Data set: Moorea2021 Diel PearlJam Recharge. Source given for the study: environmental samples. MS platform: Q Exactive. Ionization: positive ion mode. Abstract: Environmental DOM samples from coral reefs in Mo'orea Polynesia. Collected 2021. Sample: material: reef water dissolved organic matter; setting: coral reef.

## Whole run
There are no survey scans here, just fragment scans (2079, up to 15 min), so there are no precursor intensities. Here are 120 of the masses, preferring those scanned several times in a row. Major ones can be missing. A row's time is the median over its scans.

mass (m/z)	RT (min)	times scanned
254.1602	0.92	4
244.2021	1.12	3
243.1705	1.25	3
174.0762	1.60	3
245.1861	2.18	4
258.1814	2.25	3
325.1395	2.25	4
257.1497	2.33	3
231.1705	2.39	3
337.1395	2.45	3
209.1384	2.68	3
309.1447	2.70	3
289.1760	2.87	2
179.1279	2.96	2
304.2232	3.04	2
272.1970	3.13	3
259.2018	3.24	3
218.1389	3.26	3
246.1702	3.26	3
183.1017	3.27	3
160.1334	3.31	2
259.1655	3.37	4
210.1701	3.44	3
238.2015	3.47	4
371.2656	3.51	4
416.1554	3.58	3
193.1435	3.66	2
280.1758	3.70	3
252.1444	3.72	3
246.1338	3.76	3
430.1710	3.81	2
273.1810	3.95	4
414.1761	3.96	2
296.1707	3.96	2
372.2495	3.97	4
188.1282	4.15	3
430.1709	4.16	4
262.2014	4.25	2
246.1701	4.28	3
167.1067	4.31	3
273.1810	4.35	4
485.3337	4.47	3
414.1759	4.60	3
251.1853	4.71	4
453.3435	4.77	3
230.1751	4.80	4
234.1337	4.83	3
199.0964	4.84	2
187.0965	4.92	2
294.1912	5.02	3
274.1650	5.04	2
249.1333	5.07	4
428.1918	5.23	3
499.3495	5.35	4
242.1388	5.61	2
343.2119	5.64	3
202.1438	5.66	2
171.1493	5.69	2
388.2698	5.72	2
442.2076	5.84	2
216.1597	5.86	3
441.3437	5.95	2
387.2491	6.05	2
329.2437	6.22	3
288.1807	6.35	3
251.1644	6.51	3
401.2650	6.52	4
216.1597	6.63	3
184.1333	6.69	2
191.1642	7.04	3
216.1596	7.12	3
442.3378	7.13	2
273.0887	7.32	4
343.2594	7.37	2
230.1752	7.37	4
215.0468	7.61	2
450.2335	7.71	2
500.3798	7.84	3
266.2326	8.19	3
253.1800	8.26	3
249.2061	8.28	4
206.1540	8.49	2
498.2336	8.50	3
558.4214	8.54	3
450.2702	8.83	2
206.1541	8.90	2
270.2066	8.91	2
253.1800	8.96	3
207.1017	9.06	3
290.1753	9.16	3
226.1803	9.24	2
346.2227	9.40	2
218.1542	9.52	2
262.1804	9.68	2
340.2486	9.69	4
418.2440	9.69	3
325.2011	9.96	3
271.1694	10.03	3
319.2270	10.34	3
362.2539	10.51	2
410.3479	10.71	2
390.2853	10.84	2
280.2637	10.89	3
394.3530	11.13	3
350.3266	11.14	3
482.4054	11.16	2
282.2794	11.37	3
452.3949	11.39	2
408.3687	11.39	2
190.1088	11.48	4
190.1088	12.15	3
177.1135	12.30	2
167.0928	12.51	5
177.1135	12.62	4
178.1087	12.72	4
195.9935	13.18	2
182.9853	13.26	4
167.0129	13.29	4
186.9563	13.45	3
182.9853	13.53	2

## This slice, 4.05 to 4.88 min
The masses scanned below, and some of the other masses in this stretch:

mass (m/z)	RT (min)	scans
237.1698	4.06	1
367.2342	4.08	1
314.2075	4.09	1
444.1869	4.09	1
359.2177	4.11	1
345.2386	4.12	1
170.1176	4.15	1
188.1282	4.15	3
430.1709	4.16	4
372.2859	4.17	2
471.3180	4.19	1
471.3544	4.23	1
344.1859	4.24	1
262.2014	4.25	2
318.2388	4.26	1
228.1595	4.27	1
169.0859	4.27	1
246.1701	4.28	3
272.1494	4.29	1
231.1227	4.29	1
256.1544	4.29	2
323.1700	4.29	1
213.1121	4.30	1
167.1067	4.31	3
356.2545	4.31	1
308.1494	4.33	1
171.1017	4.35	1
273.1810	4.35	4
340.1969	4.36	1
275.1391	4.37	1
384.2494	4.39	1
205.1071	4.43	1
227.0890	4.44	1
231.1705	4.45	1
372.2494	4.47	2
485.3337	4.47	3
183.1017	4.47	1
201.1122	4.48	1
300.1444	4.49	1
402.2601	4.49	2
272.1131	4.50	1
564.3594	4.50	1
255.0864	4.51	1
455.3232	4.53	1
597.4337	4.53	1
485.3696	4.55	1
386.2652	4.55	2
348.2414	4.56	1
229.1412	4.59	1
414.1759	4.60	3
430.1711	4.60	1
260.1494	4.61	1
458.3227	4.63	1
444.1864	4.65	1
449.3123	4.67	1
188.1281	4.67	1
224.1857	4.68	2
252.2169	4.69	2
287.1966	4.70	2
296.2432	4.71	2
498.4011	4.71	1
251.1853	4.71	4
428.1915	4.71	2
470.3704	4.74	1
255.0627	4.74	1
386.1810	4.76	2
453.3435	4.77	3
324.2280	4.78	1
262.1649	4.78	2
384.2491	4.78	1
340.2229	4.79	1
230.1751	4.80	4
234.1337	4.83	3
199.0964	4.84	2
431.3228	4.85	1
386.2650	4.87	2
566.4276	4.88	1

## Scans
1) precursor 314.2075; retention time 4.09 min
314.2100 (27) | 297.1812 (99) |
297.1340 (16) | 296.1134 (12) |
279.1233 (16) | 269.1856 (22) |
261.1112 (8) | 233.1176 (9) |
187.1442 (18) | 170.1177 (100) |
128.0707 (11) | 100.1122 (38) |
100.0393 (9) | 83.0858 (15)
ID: Composition C15H28N3O4+; not identified further.
Peaks: 314.2100 C15H28N3O4+ precursor; 297.1812 C15H25N2O4+ (NH3 lost); 269.1856 C14H25N2O3+ (CH3NO lost); 187.1442 C9H19N2O2+; 170.1177 C9H16NO2+; 128.0707 C6H10NO2+; 100.1122 C6H14N+; 100.0393 C4H6NO2+; 83.0858 C6H11+

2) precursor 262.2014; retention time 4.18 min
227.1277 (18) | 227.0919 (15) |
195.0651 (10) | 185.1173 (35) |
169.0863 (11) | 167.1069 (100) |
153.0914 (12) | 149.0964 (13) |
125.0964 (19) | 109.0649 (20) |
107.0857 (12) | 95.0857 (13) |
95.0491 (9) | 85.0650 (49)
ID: Ion C13H28NO4+, likely [M+NH4]+ of C13H24O4; structure open.
Peaks: 185.1173 C10H17O3+; 167.1069 C10H15O2+; 149.0964 C10H13O+; 125.0964 C8H13O+; 109.0649 C7H9O+; 107.0857 C8H11+; 95.0857 C7H11+; 95.0491 C6H7O+; 85.0650 C5H9O+

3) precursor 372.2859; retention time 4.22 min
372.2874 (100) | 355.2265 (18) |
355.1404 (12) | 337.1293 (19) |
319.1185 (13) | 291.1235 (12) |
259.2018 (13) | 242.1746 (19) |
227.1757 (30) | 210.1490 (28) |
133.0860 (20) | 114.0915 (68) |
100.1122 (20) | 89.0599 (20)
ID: Ion C19H38N3O4+, likely [M+H]+ of C19H37N3O4; structure open.
Peaks: 372.2874 C19H38N3O4+ precursor; 259.2018 C13H27N2O3+; 242.1746 C13H24NO3+; 227.1757 C12H23N2O2+; 210.1490 C12H20NO2+; 114.0915 C6H12NO+; 100.1122 C6H14N+

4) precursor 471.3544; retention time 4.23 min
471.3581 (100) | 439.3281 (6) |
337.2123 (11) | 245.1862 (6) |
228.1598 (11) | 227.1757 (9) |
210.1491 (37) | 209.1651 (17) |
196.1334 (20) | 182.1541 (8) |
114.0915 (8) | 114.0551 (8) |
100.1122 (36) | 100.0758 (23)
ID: Neutral losses: CH4O to 439.3281. Low-mass fragments fit 114.0915 C6H12NO+, 114.0551 C5H8NO2+, 100.1122 C6H14N+, 100.0758 C5H10NO+. Candidate ion formulas, none certain: C24H47N4O5+, score 0.47. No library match.

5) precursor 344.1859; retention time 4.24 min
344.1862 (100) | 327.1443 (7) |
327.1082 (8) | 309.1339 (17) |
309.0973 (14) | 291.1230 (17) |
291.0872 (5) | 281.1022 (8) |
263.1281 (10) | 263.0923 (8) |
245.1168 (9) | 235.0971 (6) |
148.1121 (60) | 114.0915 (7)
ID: Best ion formula, uncertain: C20H26NO4+.
Peaks: 344.1862 C20H26NO4+ precursor; 263.1281 C15H19O4+ (C5H7N lost); 245.1168 C15H17O3+ (C5H9NO lost); 235.0971 C13H15O4+; 148.1121 C10H14N+; 114.0915 C6H12NO+

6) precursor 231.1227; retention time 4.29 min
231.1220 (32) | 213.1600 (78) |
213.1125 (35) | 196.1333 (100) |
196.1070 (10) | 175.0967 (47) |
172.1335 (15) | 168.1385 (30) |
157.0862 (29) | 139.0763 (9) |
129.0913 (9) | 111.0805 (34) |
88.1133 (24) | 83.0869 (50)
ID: Best ion formula, uncertain: C11H19O5+. This scan alone may not settle the call. Much of the strong signal is not assigned to this ion.

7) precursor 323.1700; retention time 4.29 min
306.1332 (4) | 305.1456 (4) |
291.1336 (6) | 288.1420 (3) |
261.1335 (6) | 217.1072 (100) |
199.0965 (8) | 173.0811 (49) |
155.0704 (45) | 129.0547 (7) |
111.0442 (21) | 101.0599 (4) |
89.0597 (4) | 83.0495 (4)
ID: [M+H]+ of C14H26O8; a weak lead is bis[2-(2-hydroxyethoxy)ethyl] hexanedioate, O=C(CCCCC(=O)OCCOCCO)OCCOCCO or something close to it.
Peaks: 261.1335 C12H21O6+ (C2H6O2 lost); 217.1072 C10H17O5+; 173.0811 C8H13O4+; 155.0704 C8H11O3+; 129.0547 C6H9O3+; 111.0442 C6H7O2+; 83.0495 C5H7O+
Candidates for C14H26O8 [M+H]+, with the chance of each: 0.35 bis[2-(2-hydroxyethoxy)ethyl] hexanedioate, O=C(CCCCC(=O)OCCOCCO)OCCOCCO; 0.65 none of these

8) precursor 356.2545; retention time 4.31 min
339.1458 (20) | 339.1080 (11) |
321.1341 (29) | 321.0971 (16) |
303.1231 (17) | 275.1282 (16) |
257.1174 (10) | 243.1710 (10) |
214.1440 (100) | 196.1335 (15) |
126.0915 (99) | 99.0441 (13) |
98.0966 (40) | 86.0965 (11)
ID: Best ion formula, uncertain: C18H34N3O4+.
Peaks: 243.1710 C12H23N2O3+; 214.1440 C11H20NO3+; 196.1335 C11H18NO2+; 126.0915 C7H12NO+; 99.0441 C5H7O2+; 98.0966 C6H12N+; 86.0965 C5H12N+

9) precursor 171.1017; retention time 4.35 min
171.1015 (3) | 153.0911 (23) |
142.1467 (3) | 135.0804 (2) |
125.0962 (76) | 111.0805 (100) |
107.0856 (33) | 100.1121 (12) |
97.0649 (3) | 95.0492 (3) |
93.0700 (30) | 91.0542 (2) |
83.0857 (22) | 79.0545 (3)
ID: Ion C9H15O3+, likely [M+H]+ of C9H14O3; structure open. Likely class: Lactones.
Peaks: 171.1015 C9H15O3+ precursor; 153.0911 C9H13O2+ (H2O lost); 125.0962 C8H13O+ (CH2O2 lost); 111.0805 C7H11O+ (C2H4O2 lost); 107.0856 C8H11+ (CH2O2 + H2O lost); 93.0700 C7H9+ (C2H6O3 lost); 83.0857 C6H11+ (C3H4O3 lost)

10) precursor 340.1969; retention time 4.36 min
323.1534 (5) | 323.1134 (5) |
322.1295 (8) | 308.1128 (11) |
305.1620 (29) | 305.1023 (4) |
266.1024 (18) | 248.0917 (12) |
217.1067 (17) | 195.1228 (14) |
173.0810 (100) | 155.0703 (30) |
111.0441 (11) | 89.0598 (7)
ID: Appears at about the same time as scan 7, and together they fit one molecule, C14H26O8, as [M+H]+ there and [M+NH4]+ here. Without that clue: [M+NH4]+ of C14H26O8; a weak lead is O=C(O)CCCCC(=O)OCCOCCOCCOCCO or something close to it.
Peaks: 195.1228 C8H19O5+; 173.0810 C8H13O4+; 155.0703 C8H11O3+; 111.0441 C6H7O2+; 89.0598 C4H9O2+
Candidates for C14H26O8 [M+NH4]+, with the chance of each: 0.27 O=C(O)CCCCC(=O)OCCOCCOCCOCCO; 0.06 bis[2-(2-hydroxyethoxy)ethyl] hexanedioate, O=C(CCCCC(=O)OCCOCCO)OCCOCCO; 0.67 none of these

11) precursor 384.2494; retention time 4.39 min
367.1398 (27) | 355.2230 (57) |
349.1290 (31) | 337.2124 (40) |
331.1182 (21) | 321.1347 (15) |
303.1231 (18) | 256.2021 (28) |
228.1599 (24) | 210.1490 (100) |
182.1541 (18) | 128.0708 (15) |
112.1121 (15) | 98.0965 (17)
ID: Best ion formula, uncertain: C19H34N3O5+.
Peaks: 355.2230 C18H31N2O5+ (CH3N lost); 337.2124 C18H29N2O4+ (CH5NO lost); 256.2021 C13H26N3O2+; 228.1599 C12H22NO3+; 210.1490 C12H20NO2+; 182.1541 C11H20NO+; 128.0708 C6H10NO2+; 112.1121 C7H14N+; 98.0965 C6H12N+

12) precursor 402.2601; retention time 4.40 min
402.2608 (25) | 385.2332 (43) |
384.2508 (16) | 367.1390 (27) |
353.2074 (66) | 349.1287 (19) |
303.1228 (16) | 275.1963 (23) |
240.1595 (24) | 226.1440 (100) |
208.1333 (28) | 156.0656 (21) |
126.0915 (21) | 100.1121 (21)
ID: Ion C19H36N3O6+, likely [M+H]+ of C19H35N3O6; structure open.
Peaks: 402.2608 C19H36N3O6+ precursor; 385.2332 C19H33N2O6+ (NH3 lost); 384.2508 C19H34N3O5+ (H2O lost); 353.2074 C18H29N2O5+; 275.1963 C13H27N2O4+; 240.1595 C13H22NO3+; 226.1440 C12H20NO3+; 208.1333 C12H18NO2+; 156.0656 C7H10NO3+; 126.0915 C7H12NO+; 100.1121 C6H14N+

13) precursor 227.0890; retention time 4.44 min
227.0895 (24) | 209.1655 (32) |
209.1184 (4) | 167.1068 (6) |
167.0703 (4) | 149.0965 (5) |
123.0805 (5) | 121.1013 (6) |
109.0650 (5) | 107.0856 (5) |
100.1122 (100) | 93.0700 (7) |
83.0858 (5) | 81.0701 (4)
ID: Composition C9H16NaO5+; not identified further. Another ion of the same compound would help confirm this. Much of the strong signal is not assigned to this ion.

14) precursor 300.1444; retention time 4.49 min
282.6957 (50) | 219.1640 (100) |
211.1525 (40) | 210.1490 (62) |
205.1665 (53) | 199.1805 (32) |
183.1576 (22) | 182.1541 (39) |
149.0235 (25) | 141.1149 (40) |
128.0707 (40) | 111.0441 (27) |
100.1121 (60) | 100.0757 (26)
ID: Composition C14H22NO6+; not identified further. This scan alone may not settle the call.

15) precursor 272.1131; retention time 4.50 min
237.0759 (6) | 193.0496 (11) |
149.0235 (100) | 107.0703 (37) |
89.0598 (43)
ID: [M+NH4]+ of C12H14O6; best candidate, uncertain: 2-[2-(2-hydroxyethoxy)ethoxycarbonyl]benzoic acid, O=C(O)c1ccccc1C(=O)OCCOCCO. Likely class: Benzene and substituted derivatives.
Peaks: 237.0759 C12H13O5+ (H2O + NH3 lost); 193.0496 C10H9O4+; 149.0235 C8H5O3+; 107.0703 C4H11O3+; 89.0598 C4H9O2+
Candidates for C12H14O6 [M+NH4]+, with the chance of each: 0.65 2-[2-(2-hydroxyethoxy)ethoxycarbonyl]benzoic acid, O=C(O)c1ccccc1C(=O)OCCOCCO; 0.35 none of these

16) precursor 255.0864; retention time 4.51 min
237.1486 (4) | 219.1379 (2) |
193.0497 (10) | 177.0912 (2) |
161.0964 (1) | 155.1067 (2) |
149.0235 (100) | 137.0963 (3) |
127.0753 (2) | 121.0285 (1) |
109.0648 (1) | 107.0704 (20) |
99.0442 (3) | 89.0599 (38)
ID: Comes out with scan 15, and together they fit one molecule, C12H14O6, as [M+NH4]+ there and [M+H]+ here. [M+H]+ of C12H14O6; best candidate, uncertain: 2-[2-(2-hydroxyethoxy)ethoxycarbonyl]benzoic acid, O=C(O)c1ccccc1C(=O)OCCOCCO. Likely class: Benzene and substituted derivatives.
Peaks: 193.0497 C10H9O4+ (C2H6O2 lost); 149.0235 C8H5O3+; 107.0704 C4H11O3+; 89.0599 C4H9O2+
Candidates for C12H14O6 [M+H]+, with the chance of each: 0.57 2-[2-(2-hydroxyethoxy)ethoxycarbonyl]benzoic acid, O=C(O)c1ccccc1C(=O)OCCOCCO; 0.05 bis(2-hydroxyethyl) benzene-1,2-dicarboxylate, O=C(OCCO)c1ccccc1C(=O)OCCO; 0.38 none of these

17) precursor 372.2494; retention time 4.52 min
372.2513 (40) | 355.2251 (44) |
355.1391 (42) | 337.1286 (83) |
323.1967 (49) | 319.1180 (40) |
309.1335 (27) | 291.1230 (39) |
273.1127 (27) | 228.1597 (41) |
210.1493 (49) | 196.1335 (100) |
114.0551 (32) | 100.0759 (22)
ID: Best ion formula, uncertain: C18H34N3O5+. Another ion of the same compound would help confirm this.

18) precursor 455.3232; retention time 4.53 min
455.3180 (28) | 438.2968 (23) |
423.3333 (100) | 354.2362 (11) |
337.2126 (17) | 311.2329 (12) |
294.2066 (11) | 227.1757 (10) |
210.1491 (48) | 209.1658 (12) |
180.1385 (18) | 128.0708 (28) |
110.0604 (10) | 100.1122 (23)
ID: Composition C23H43N4O5+; not identified further.
Peaks: 455.3180 C23H43N4O5+ precursor; 438.2968 C23H40N3O5+ (NH3 lost); 337.2126 C18H29N2O4+; 311.2329 C17H31N2O3+; 294.2066 C17H28NO3+; 227.1757 C12H23N2O2+; 210.1491 C12H20NO2+; 209.1658 C12H21N2O+; 180.1385 C11H18NO+; 128.0708 C6H10NO2+; 110.0604 C6H8NO+; 100.1122 C6H14N+

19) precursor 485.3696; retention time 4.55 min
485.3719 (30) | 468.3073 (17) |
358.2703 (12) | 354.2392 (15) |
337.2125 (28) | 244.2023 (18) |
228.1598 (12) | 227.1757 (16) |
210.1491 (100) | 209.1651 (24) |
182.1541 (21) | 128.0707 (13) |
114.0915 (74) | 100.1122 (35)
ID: Ion C25H49N4O5+, likely [M+H]+ of C25H48N4O5; structure open. Likely class: Carboxylic acids and derivatives. This scan alone may not settle the call.
Peaks: 485.3719 C25H49N4O5+ precursor; 358.2703 C18H36N3O4+; 354.2392 C18H32N3O4+; 244.2023 C12H26N3O2+; 228.1598 C12H22NO3+; 227.1757 C12H23N2O2+; 210.1491 C12H20NO2+; 209.1651 C12H21N2O+; 182.1541 C11H20NO+; 128.0707 C6H10NO2+; 114.0915 C6H12NO+; 100.1122 C6H14N+

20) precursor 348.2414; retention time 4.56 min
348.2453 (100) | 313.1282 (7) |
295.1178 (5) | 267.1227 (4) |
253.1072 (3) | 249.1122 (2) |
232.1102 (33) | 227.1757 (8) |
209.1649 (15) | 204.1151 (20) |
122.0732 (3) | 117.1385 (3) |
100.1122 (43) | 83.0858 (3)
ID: Low-mass fragments fit 117.1385 C6H17N2+, 100.1122 C6H14N+, 83.0858 C6H11+. Formula: undetermined. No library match.

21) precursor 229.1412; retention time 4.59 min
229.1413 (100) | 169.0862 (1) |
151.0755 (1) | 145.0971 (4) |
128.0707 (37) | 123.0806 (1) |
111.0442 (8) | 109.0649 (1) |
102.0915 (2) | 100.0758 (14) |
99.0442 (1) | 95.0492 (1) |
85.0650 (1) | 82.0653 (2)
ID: Composition C10H22NaO4+; not identified further. Another ion of the same compound would help confirm this.

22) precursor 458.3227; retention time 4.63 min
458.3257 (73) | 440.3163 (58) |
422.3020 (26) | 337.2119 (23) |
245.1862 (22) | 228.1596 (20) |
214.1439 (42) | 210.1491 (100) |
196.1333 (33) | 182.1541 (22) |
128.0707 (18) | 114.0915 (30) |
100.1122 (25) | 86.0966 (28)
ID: Neutral losses: 2 H2O to 422.3020. Low-mass fragments fit 128.0707 C6H10NO2+, 114.0915 C6H12NO+, 100.1122 C6H14N+, 86.0966 C5H12N+. Formula: undetermined. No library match.

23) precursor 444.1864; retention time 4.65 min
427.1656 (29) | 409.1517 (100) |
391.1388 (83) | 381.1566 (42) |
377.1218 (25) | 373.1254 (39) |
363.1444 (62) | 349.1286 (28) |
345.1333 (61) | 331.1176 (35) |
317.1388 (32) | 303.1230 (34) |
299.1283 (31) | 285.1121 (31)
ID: Ion C20H30NO10+, likely [M+NH4]+ of C20H26O10; structure open.
Peaks: 391.1388 C20H23O8+ (2 H2O + NH3 lost); 363.1444 C19H23O7+; 349.1286 C18H21O7+; 345.1333 C19H21O6+; 331.1176 C18H19O6+; 317.1388 C18H21O5+; 303.1230 C17H19O5+; 299.1283 C18H19O4+; 285.1121 C17H17O4+

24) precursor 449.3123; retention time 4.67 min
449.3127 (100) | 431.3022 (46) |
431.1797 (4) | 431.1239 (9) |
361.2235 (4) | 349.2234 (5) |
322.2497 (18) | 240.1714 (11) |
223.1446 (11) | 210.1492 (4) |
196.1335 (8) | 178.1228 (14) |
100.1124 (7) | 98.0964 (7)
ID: Composition C24H41N4O4+; not identified further.
Peaks: 449.3127 C24H41N4O4+ precursor; 431.3022 C24H39N4O3+ (H2O lost); 361.2235 C19H29N4O3+ (C5H12O lost); 349.2234 C18H29N4O3+; 322.2497 C18H32N3O2+; 240.1714 C12H22N3O2+; 223.1446 C12H19N2O2+; 210.1492 C12H20NO2+; 196.1335 C11H18NO2+; 178.1228 C11H16NO+; 100.1124 C6H14N+; 98.0964 C6H12N+

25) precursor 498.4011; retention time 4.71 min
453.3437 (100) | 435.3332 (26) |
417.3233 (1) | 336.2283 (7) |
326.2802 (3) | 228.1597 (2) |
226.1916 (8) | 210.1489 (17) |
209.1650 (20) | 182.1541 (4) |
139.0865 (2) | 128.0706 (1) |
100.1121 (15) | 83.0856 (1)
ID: Neutral losses: C2H7N to 453.3437. Low-mass fragments fit 100.1121 C6H14N+. Formula: undetermined. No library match.

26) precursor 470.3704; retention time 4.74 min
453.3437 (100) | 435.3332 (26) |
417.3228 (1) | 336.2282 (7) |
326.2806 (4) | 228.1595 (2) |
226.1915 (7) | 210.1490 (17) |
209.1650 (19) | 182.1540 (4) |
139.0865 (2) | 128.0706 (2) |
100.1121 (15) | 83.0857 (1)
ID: [M+NH4]+ of C24H44N4O4; best candidate, uncertain: O=C1CCCCC(=O)NCCCCCCNC(=O)CCCCC(=O)NCCCCCCN1. Likely class: Lactams.
Peaks: 453.3437 C24H45N4O4+ (NH3 lost); 435.3332 C24H43N4O3+ (H2O + NH3 lost); 226.1915 C12H24N3O+; 210.1490 C12H20NO2+; 209.1650 C12H21N2O+; 182.1540 C11H20NO+; 100.1121 C6H14N+
Candidates for C24H44N4O4 [M+NH4]+, with the chance of each: 0.68 O=C1CCCCC(=O)NCCCCCCNC(=O)CCCCC(=O)NCCCCCCN1; 0.32 none of these

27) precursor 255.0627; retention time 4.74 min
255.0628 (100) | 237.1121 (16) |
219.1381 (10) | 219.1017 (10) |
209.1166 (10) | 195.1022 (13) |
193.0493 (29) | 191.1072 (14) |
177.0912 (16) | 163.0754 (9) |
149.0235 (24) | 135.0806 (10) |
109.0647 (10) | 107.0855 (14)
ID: Low-mass fragments fit 135.0806 C9H11O+, 109.0647 C7H9O+. Formula: undetermined. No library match.

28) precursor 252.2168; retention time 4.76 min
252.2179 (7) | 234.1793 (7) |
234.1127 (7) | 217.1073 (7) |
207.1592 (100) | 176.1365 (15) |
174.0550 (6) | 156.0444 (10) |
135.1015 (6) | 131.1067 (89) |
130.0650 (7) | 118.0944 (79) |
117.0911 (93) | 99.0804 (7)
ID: Ion C12H30NO4+, likely [M+NH4]+ of C12H26O4; structure open. This scan alone may not settle the call.
Peaks: 252.2179 C12H30NO4+ precursor; 207.1592 C10H23O4+ (C2H7N lost); 135.1015 C6H15O3+; 131.1067 C7H15O2+; 117.0911 C6H13O2+; 99.0804 C6H11O+

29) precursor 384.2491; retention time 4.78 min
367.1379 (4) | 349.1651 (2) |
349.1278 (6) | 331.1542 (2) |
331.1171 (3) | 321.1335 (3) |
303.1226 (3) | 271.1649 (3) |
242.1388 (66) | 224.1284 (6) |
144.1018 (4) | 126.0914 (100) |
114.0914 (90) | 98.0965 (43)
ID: Candidate ion formulas, none certain: C19H34N3O5+, score 0.61. Top candidate: [M+H]+ of C19H33N3O5. Under C19H34N3O5+: assigned ions: 242.1388 C12H20NO4+, 224.1284 C12H18NO3+, 126.0914 C7H12NO+, 114.0914 C6H12NO+, 98.0965 C6H12N+. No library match.

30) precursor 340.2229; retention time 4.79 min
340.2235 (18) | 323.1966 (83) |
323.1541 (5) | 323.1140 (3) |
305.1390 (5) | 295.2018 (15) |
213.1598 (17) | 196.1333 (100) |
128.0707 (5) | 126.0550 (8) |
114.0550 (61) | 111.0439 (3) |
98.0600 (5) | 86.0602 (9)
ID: Best ion formula, uncertain: C17H30N3O4+.
Peaks: 340.2235 C17H30N3O4+ precursor; 323.1966 C17H27N2O4+ (NH3 lost); 295.2018 C16H27N2O3+ (CH3NO lost); 213.1598 C11H21N2O2+; 196.1333 C11H18NO2+; 128.0707 C6H10NO2+; 126.0550 C6H8NO2+; 114.0550 C5H8NO2+; 98.0600 C5H8NO+; 86.0602 C4H8NO+

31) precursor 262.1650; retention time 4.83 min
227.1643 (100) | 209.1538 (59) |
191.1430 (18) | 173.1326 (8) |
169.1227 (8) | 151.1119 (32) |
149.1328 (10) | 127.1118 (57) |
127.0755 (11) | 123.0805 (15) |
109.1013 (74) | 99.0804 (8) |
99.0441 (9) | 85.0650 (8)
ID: Ion C12H24NO5+, likely [M+NH4]+ of C12H20O5; structure open. This scan alone may not settle the call.
Peaks: 169.1227 C10H17O2+ (C2H7NO3 lost); 151.1119 C10H15O+; 149.1328 C11H17+; 127.1118 C8H15O+; 127.0755 C7H11O2+; 123.0805 C8H11O+; 109.1013 C8H13+; 99.0804 C6H11O+; 99.0441 C5H7O2+; 85.0650 C5H9O+

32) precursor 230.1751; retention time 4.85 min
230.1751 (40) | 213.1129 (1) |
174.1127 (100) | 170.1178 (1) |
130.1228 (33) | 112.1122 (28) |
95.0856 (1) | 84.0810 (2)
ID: [M+H]+ of C12H23NO3, probably Icaridin, CCC(C)OC(=O)N1CCCCC1CCO. Likely class: Piperidines.
Peaks: 230.1751 C12H24NO3+ precursor; 174.1127 C8H16NO3+ (C4H8 lost); 130.1228 C7H16NO+; 112.1122 C7H14N+
Candidates for C12H23NO3 [M+H]+, with the chance of each: 0.81 Icaridin, CCC(C)OC(=O)N1CCCCC1CCO; 0.19 none of these

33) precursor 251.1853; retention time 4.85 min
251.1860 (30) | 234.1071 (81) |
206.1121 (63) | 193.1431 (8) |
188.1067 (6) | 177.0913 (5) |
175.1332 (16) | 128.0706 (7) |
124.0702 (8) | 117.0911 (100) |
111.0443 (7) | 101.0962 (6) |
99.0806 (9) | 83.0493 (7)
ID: Ion C12H27O5+, likely [M+H]+ of C12H26O5; structure open.

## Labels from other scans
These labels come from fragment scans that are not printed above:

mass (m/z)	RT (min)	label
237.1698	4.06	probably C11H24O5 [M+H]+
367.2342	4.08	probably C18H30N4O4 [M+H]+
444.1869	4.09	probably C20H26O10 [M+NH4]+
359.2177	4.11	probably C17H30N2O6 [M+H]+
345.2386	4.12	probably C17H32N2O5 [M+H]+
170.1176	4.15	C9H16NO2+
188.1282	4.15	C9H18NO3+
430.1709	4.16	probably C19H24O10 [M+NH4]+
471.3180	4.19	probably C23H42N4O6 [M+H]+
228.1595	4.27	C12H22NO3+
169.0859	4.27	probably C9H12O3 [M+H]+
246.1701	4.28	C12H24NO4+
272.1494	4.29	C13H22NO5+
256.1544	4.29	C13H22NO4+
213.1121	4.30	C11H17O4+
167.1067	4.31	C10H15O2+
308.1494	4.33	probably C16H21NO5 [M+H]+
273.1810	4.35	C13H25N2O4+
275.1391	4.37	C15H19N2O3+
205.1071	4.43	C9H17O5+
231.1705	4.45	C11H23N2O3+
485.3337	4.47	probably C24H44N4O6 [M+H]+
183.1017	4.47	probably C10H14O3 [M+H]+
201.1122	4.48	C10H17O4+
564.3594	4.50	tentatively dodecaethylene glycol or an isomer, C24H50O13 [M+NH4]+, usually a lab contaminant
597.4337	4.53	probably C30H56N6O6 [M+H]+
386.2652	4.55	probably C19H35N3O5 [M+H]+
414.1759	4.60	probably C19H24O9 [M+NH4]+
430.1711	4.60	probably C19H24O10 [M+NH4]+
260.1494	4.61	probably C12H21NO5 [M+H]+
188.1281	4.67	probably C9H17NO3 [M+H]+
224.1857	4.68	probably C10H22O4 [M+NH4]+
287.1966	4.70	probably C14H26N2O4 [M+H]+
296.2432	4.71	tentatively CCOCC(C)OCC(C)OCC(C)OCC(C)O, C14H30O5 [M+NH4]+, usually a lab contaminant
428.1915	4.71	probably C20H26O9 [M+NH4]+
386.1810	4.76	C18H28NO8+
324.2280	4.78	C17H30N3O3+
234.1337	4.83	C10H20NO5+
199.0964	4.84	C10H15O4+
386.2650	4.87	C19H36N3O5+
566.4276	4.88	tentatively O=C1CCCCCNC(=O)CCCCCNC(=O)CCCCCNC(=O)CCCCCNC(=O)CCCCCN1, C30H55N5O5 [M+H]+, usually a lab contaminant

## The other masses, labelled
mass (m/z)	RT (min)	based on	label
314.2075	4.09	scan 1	C15H28N3O4+
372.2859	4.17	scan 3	probably C19H37N3O4 [M+H]+
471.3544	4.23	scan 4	no label
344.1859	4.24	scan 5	tentatively C20H26NO4+
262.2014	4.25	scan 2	probably C13H24O4 [M+NH4]+
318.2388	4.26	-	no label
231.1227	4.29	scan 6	tentatively C11H19O5+ (the spectrum may be mixed)
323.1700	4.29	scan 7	tentatively bis[2-(2-hydroxyethoxy)ethyl] hexanedioate or an isomer, C14H26O8 [M+H]+, usually a lab contaminant
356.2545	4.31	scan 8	tentatively C18H34N3O4+
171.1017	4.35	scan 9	probably C9H14O3 [M+H]+
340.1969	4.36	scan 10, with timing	tentatively O=C(O)CCCCC(=O)OCCOCCOCCOCCO or an isomer, C14H26O8 [M+NH4]+, usually a lab contaminant, though it may just be [M+NH4]+ of the molecule that gives 323.1700 (tentatively bis[2-(2-hydroxyethoxy)ethyl] hexanedioate or an isomer), usually a lab contaminant
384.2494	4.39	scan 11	tentatively C19H34N3O5+
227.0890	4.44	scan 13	probably C9H16NaO5+ (the spectrum may be mixed)
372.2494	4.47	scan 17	tentatively C18H34N3O5+
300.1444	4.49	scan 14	probably C14H22NO6+
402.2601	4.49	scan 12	probably C19H35N3O6 [M+H]+
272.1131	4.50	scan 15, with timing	probably [M+NH4]+ of the molecule that gives 255.0864 (C12H14O6), usually a lab contaminant
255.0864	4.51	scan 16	tentatively 2-[2-(2-hydroxyethoxy)ethoxycarbonyl]benzoic acid, C12H14O6 [M+H]+, usually a lab contaminant
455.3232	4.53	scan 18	C23H43N4O5+
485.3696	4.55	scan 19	probably C25H48N4O5 [M+H]+
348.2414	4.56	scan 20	no label
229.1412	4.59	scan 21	probably C10H22NaO4+
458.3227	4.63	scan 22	no label
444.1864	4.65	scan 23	probably C20H26O10 [M+NH4]+
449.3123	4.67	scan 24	C24H41N4O4+
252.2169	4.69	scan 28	probably C12H26O4 [M+NH4]+
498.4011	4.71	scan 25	no label
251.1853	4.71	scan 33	probably C12H26O5 [M+H]+
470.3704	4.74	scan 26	tentatively O=C1CCCCC(=O)NCCCCCCNC(=O)CCCCC(=O)NCCCCCCN1, C24H44N4O4 [M+NH4]+, usually a lab contaminant
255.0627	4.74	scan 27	no label
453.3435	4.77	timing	probably [M+H]+ of the molecule that gives 470.3704 (tentatively O=C1CCCCC(=O)NCCCCCCNC(=O)CCCCC(=O)NCCCCCCN1), usually a lab contaminant
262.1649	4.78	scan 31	probably C12H20O5 [M+NH4]+
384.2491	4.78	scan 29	no label
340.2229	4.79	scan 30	tentatively C17H30N3O4+
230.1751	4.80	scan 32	likely Icaridin, C12H23NO3 [M+H]+
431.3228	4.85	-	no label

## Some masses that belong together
- At 4.51 min, 2 masses probably come from one molecule, tentatively 2-[2-(2-hydroxyethoxy)ethoxycarbonyl]benzoic acid (C12H14O6), usually a lab contaminant: 255.0864 [M+H]+ and 272.1131 [M+NH4]+.
- At 4.74 min, 2 masses probably come from one molecule, tentatively O=C1CCCCC(=O)NCCCCCCNC(=O)CCCCC(=O)NCCCCCCN1 (C24H44N4O4), usually a lab contaminant: 470.3704 [M+NH4]+ and 453.3435 [M+H]+.